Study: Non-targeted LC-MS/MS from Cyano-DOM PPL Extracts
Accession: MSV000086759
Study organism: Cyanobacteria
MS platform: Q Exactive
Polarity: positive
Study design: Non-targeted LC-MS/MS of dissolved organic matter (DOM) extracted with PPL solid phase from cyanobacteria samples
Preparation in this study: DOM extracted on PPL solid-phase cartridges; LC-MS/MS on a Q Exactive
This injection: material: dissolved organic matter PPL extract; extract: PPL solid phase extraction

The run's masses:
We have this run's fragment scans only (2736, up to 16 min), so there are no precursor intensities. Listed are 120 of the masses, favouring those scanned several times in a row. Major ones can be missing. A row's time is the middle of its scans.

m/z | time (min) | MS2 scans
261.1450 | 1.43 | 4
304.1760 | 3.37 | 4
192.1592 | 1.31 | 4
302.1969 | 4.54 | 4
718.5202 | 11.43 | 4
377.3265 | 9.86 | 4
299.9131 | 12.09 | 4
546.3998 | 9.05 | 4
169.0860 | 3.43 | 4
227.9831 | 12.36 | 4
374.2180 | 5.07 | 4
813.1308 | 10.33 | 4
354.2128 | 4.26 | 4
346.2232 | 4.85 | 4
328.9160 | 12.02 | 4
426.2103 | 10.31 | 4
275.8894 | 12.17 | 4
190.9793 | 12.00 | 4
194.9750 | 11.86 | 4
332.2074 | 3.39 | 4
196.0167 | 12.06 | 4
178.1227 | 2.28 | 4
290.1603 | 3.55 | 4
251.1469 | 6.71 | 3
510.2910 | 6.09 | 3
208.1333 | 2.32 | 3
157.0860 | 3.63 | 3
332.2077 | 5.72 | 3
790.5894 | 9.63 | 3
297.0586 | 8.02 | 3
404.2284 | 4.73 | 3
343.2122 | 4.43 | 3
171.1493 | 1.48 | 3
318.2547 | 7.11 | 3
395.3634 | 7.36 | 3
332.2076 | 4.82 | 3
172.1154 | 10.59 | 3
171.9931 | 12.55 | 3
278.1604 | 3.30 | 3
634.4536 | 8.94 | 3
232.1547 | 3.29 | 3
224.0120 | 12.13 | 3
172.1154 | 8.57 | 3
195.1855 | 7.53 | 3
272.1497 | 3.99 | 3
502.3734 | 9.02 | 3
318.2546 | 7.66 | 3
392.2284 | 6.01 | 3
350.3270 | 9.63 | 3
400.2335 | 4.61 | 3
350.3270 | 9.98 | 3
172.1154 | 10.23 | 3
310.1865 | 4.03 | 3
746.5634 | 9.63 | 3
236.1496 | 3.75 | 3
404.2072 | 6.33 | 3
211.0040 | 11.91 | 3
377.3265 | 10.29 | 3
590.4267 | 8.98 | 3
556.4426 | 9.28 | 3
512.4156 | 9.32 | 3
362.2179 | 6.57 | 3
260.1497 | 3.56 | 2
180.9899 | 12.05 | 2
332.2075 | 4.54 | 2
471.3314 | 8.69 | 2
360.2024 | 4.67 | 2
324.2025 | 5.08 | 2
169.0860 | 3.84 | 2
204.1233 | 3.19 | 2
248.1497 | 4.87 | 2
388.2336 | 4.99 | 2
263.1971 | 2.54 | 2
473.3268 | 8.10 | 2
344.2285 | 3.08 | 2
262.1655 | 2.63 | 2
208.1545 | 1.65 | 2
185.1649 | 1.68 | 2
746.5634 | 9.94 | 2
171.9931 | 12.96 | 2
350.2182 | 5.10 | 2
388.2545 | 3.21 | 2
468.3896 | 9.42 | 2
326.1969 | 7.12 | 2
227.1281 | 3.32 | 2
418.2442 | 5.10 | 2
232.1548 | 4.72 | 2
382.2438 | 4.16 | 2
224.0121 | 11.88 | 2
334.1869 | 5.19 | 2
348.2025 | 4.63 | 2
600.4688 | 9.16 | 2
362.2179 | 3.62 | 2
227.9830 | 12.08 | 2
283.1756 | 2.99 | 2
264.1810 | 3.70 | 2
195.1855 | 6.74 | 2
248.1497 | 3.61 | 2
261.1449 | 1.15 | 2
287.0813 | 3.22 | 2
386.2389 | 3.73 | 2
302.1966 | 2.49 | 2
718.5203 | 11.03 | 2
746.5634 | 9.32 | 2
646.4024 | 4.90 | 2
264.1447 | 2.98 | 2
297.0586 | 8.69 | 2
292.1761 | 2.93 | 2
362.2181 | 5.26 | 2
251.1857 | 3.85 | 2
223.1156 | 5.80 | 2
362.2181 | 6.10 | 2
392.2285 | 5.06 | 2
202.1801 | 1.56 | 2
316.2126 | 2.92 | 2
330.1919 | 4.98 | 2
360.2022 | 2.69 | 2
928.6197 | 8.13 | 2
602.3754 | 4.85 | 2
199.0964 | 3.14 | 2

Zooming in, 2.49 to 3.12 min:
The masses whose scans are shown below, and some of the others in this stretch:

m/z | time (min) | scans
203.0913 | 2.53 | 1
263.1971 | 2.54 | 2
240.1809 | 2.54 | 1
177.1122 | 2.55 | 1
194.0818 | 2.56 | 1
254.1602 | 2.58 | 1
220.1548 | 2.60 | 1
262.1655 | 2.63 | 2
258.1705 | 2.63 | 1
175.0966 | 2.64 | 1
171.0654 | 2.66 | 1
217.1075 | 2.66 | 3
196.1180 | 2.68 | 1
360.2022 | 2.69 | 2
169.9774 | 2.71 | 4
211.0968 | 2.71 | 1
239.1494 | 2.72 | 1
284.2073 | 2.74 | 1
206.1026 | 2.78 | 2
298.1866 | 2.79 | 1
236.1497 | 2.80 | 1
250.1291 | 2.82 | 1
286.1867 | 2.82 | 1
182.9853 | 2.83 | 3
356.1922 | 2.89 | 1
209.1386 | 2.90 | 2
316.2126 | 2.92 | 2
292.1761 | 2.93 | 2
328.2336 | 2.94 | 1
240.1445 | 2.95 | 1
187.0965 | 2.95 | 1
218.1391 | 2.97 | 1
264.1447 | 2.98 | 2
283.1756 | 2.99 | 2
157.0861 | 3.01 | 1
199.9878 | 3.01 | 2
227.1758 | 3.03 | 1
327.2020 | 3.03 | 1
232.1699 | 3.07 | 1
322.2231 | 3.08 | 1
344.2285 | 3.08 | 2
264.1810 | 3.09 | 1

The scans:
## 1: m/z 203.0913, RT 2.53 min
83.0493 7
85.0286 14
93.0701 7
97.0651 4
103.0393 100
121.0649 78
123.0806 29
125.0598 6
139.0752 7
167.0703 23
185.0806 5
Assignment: Composition C9H15O5+; not identified further. A better scan would help confirm this.
Fragment ions: 83.0493 C5H7O+ (C4H8O4 lost); 85.0286 C4H5O2+ (C5H10O3 lost); 93.0701 C7H9+ (C2H6O5 lost); 97.0651 C6H9O+ (C3H6O4 lost); 103.0393 C4H7O3+ (C5H8O2 lost); 121.0649 C8H9O+; 123.0806 C8H11O+ (CH4O4 lost); 125.0598 C7H9O2+ (C2H6O3 lost); 139.0752 C8H11O2+ (CH2O2 + H2O lost); 167.0703 C9H11O3+ (2 H2O lost); 185.0806 C9H13O4+ (H2O lost)

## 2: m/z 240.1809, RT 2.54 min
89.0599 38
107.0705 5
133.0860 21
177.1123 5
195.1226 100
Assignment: Likely 3,6,9,12-Tetraoxatetradecan-1-ol, CCOCCOCCOCCOCCO (C10H22O5, [M+NH4]+). Likely class: Organooxygen compounds.
Fragment ions: 89.0599 C4H9O2+; 107.0705 C4H11O3+ (C6H15NO2 lost); 177.1123 C8H17O4+; 195.1226 C8H19O5+ (C2H7N lost)
Ranked candidates for C10H22O5 [M+NH4]+: 3,6,9,12-Tetraoxatetradecan-1-ol, CCOCCOCCOCCOCCO (73%); other (27%)

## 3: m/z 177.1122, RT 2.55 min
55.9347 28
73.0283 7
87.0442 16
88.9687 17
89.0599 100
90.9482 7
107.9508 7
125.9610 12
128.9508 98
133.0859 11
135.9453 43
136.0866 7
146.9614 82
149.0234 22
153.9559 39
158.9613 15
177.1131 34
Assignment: Composition C8H17O4+; not identified further. Much of the strong signal is not assigned to this ion.

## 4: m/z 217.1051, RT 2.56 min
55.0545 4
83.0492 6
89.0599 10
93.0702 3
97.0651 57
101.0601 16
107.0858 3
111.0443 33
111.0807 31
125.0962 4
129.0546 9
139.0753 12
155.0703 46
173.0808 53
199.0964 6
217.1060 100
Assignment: Tentative composition C9H14N4NaO+. This spectrum alone may not be enough to confirm it.
Fragment ions: 55.0545 C4H7+ (C5H7N4NaO lost); 83.0492 C5H7O+ (C4H7N4Na lost); 93.0702 C7H9+ (C2H5N4NaO lost); 97.0651 C6H9O+ (C3H5N4Na lost); 111.0807 C7H11O+ (C2H3N4Na lost); 129.0546 C7H8NNa+•; 139.0753 C6H9N3O+•; 173.0808 C7H10N4Na+ (C2H4O lost); 199.0964 C9H12N4Na+ (H2O lost); 217.1060 C9H14N4NaO+ (precursor)

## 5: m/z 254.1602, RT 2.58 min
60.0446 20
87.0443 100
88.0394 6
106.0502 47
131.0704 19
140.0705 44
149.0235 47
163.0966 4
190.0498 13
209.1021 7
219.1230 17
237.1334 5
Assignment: Tentative composition C10H24NO6+.
Fragment ions: 60.0446 C2H6NO+ (C8H18O5 lost); 87.0443 C4H7O2+; 88.0394 C3H6NO2+; 106.0502 C3H8NO3+ (C7H16O3 lost); 131.0704 C6H11O3+; 140.0705 C7H10NO2+; 163.0966 C7H15O4+ (C3H9NO2 lost); 209.1021 C8H17O6+ (C2H7N lost); 219.1230 C10H19O5+ (H2O + NH3 lost); 237.1334 C10H21O6+ (NH3 lost)

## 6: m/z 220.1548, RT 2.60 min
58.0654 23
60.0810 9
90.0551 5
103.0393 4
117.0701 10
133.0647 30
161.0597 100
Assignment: Tentative composition C10H22NO4+.

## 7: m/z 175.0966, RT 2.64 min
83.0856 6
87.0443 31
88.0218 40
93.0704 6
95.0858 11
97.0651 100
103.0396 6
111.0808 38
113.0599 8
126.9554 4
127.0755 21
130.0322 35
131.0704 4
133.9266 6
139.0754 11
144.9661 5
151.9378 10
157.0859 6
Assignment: Likely formula C8H14O4 ([M+H]+, ion C8H15O4+).
Fragment ions: 83.0856 C6H11+ (C2H4O4 lost); 87.0443 C4H7O2+ (C4H8O2 lost); 93.0704 C7H9+; 95.0858 C7H11+ (CH4O4 lost); 97.0651 C6H9O+ (C2H6O3 lost); 103.0396 C4H7O3+ (C4H8O lost); 111.0808 C7H11O+ (CH2O2 + H2O lost); 113.0599 C6H9O2+ (C2H6O2 lost); 127.0755 C7H11O2+ (CH4O2 lost); 131.0704 C6H11O3+ (C2H4O lost); 139.0754 C8H11O2+ (2 H2O lost); 157.0859 C8H13O3+ (H2O lost)

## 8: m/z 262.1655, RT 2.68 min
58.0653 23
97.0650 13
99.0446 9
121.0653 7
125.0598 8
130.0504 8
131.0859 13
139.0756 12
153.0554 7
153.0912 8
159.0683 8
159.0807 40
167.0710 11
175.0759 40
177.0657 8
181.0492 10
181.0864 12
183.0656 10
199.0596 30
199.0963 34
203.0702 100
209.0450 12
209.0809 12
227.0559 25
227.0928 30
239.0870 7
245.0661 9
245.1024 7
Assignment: Tentative composition C12H24NO5+. A better scan would help confirm this.

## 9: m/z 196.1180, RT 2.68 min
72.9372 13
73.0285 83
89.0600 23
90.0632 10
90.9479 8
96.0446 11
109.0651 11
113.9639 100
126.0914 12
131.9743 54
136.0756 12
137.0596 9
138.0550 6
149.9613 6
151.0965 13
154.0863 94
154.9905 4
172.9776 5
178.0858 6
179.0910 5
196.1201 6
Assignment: Likely formula C7H14O5 ([M+NH4]+, ion C7H18NO5+). Much of the strong signal is not assigned to this ion.

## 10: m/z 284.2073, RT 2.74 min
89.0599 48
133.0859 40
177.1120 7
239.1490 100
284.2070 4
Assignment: [M+NH4]+ of C12H26O6; best candidate, uncertain: 3,6,9,12,15-Pentaoxaheptadecan-1-ol, CCOCCOCCOCCOCCOCCO.
Fragment ions: 89.0599 C4H9O2+; 239.1490 C10H23O6+ (C2H7N lost); 284.2070 C12H30NO6+ (precursor)
Ranked candidates for C12H26O6 [M+NH4]+: 3,6,9,12,15-Pentaoxaheptadecan-1-ol, CCOCCOCCOCCOCCOCCO (54%); other (46%)

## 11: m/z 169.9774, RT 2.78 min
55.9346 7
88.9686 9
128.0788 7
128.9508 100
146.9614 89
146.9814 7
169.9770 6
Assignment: Reads as inorganic or metal-containing ion.

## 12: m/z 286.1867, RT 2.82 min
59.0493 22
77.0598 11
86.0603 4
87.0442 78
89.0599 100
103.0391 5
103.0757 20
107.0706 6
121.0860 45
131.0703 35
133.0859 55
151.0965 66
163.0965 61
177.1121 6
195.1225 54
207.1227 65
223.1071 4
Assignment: Likely formula C11H24O7 ([M+NH4]+, ion C11H28NO7+).
Fragment ions: 59.0493 C3H7O+; 77.0598 C3H9O2+; 87.0442 C4H7O2+; 89.0599 C4H9O2+; 103.0391 C4H7O3+; 103.0757 C5H11O2+; 107.0706 C4H11O3+ (C7H17NO4 lost); 121.0860 C5H13O3+ (C6H15NO4 lost); 131.0703 C6H11O3+; 151.0965 C6H15O4+ (C5H13NO3 lost); 177.1121 C8H17O4+; 195.1225 C8H19O5+ (C3H9NO2 lost); 207.1227 C9H19O5+
Ranked candidates for C11H24O7 [M+NH4]+: COC(O)COCCOCCOCCOCCO (22%); other (78%)

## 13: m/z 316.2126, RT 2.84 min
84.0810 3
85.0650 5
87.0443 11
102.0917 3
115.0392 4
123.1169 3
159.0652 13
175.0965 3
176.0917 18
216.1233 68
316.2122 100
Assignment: [M+H]+ of C16H29NO5; best candidate, uncertain: COC(=O)CCC(=O)OCCN1C(C)(C)CC(O)CC1(C)C.
Fragment ions: 84.0810 C5H10N+; 85.0650 C5H9O+; 87.0443 C4H7O2+; 102.0917 C5H12NO+; 115.0392 C5H7O3+; 123.1169 C9H15+ (C7H15NO5 lost); 159.0652 C7H11O4+ (C9H19NO lost); 175.0965 C8H15O4+ (C8H15NO lost); 176.0917 C7H14NO4+ (C9H16O lost); 216.1233 C10H18NO4+ (C6H12O lost); 316.2122 C16H30NO5+ (precursor)
Ranked candidates for C16H29NO5 [M+H]+: COC(=O)CCC(=O)OCCN1C(C)(C)CC(O)CC1(C)C (65%); C=C(CC(=O)OC)OOCCN1C(C)(C)CC(O)CC1(C)C (6%); COC(=O)CCC(=O)OCCN1C(C)(C)CCC(O)C1(C)C (3%); other (26%)

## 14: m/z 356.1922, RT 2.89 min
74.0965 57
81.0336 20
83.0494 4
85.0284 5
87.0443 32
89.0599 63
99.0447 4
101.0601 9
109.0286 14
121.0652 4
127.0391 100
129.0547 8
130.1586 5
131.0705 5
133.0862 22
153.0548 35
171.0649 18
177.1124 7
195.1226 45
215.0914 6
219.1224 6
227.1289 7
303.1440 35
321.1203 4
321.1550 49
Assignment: Tentative composition C14H30NO9+. This spectrum alone may not be enough to confirm it.
Fragment ions: 81.0336 C5H5O+; 83.0494 C5H7O+; 85.0284 C4H5O2+; 87.0443 C4H7O2+; 89.0599 C4H9O2+; 99.0447 C5H7O2+; 101.0601 C5H9O2+; 109.0286 C6H5O2+; 121.0652 C8H9O+; 127.0391 C6H7O3+; 129.0547 C6H9O3+; 131.0705 C6H11O3+; 153.0548 C8H9O3+; 171.0649 C8H11O4+; 177.1124 C8H17O4+ (C6H13NO5 lost); 195.1226 C8H19O5+ (C6H11NO4 lost); 219.1224 C10H19O5+ (C4H11NO4 lost); 227.1289 C12H19O4+; 303.1440 C14H23O7+ (2 H2O + NH3 lost); 321.1550 C14H25O8+ (H2O + NH3 lost)

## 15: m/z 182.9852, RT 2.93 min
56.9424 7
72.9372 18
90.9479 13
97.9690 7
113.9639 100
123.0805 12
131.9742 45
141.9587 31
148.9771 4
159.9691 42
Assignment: Reads as inorganic or metal-containing ion.

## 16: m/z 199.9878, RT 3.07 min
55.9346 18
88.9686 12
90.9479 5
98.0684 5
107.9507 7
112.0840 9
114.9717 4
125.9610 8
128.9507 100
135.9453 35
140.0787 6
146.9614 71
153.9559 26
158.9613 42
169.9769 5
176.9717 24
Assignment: Reads as inorganic or metal-containing ion.

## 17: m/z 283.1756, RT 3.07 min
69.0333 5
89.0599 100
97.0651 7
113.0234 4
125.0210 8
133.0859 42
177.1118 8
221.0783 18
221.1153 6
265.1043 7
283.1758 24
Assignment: [M+H]+ of C12H26O7; best candidate, uncertain: Hexaethylene glycol, OCCOCCOCCOCCOCCOCCO.
Fragment ions: 69.0333 C4H5O+; 89.0599 C4H9O2+ (C8H18O5 lost); 97.0651 C6H9O+; 113.0234 C5H5O3+; 177.1118 C8H17O4+ (C4H10O3 lost); 283.1758 C12H27O7+ (precursor)
Ranked candidates for C12H26O7 [M+H]+: Hexaethylene glycol, OCCOCCOCCOCCOCCOCCO (62%); OCCOCCOCCOCCOCCC(O)CO (4%); other (34%)

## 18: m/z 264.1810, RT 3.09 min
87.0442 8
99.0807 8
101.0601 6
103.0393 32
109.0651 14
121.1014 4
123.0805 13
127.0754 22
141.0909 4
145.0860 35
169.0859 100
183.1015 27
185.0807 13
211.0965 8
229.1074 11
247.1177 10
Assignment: Likely formula C12H22O5 ([M+NH4]+, ion C12H26NO5+).
Fragment ions: 87.0442 C4H7O2+ (C8H19NO3 lost); 99.0807 C6H11O+ (C6H15NO4 lost); 101.0601 C5H9O2+ (C7H17NO3 lost); 103.0393 C4H7O3+ (C8H19NO2 lost); 109.0651 C7H9O+; 121.1014 C9H13+; 123.0805 C8H11O+; 127.0754 C7H11O2+; 141.0909 C8H13O2+; 145.0860 C7H13O3+ (C5H13NO2 lost); 169.0859 C9H13O3+; 183.1015 C10H15O3+

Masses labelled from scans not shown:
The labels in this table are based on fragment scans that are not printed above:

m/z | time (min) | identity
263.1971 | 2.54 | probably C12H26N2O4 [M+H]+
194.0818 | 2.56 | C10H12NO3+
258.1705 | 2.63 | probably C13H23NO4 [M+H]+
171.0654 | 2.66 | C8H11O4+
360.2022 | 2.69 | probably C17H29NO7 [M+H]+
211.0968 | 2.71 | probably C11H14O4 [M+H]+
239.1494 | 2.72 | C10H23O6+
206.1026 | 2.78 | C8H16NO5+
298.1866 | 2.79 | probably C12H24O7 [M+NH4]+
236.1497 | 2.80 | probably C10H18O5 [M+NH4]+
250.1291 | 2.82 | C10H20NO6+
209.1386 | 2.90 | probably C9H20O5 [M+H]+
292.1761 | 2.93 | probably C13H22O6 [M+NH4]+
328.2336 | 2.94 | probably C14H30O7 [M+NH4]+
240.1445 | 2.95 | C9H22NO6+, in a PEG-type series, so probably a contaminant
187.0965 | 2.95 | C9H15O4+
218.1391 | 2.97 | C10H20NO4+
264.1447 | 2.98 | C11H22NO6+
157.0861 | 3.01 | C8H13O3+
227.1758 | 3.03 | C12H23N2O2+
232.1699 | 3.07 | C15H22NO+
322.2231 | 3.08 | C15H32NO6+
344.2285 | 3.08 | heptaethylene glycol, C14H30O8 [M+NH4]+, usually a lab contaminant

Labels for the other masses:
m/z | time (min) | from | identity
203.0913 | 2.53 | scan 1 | probably C9H15O5+
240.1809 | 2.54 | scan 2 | likely 3,6,9,12-Tetraoxatetradecan-1-ol, C10H22O5 [M+NH4]+, usually a lab contaminant
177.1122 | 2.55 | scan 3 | probably C8H17O4+ (the spectrum may be mixed)
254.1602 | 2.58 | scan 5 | tentatively C10H24NO6+
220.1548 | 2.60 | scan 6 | tentatively C10H22NO4+
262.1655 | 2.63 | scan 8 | tentatively C12H24NO5+
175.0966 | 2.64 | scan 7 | probably C8H14O4 [M+H]+
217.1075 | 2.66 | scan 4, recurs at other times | tentatively C9H14N4NaO+ (perhaps background, or a peak's tail)
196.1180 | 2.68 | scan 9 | probably C7H14O5 [M+NH4]+ (the spectrum may be mixed), in a PEG-type series, so probably a contaminant
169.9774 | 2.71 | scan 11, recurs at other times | probably an inorganic or metal-containing ion (perhaps background, or a peak's tail)
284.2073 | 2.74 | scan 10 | tentatively 3,6,9,12,15-Pentaoxaheptadecan-1-ol, C12H26O6 [M+NH4]+, usually a lab contaminant
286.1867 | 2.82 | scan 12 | probably C11H24O7 [M+NH4]+
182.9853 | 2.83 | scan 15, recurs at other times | probably an inorganic or metal-containing ion (perhaps background, or a peak's tail)
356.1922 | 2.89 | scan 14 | tentatively C14H30NO9+
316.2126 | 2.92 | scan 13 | tentatively COC(=O)CCC(=O)OCCN1C(C)(C)CC(O)CC1(C)C, C16H29NO5 [M+H]+, usually a lab contaminant
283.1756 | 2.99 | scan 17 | tentatively Hexaethylene glycol, C12H26O7 [M+H]+, usually a lab contaminant
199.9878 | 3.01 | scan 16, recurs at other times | probably an inorganic or metal-containing ion (perhaps background, or a peak's tail)
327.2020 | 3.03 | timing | probably [M+H]+ of the molecule that gives 344.2285 (heptaethylene glycol), usually a lab contaminant
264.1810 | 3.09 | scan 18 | probably C12H22O5 [M+NH4]+

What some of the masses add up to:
- At 3.08 min, 2 masses probably come from one molecule, heptaethylene glycol (C14H30O8), usually a lab contaminant: 344.2285 [M+NH4]+ and 327.2020 [M+H]+.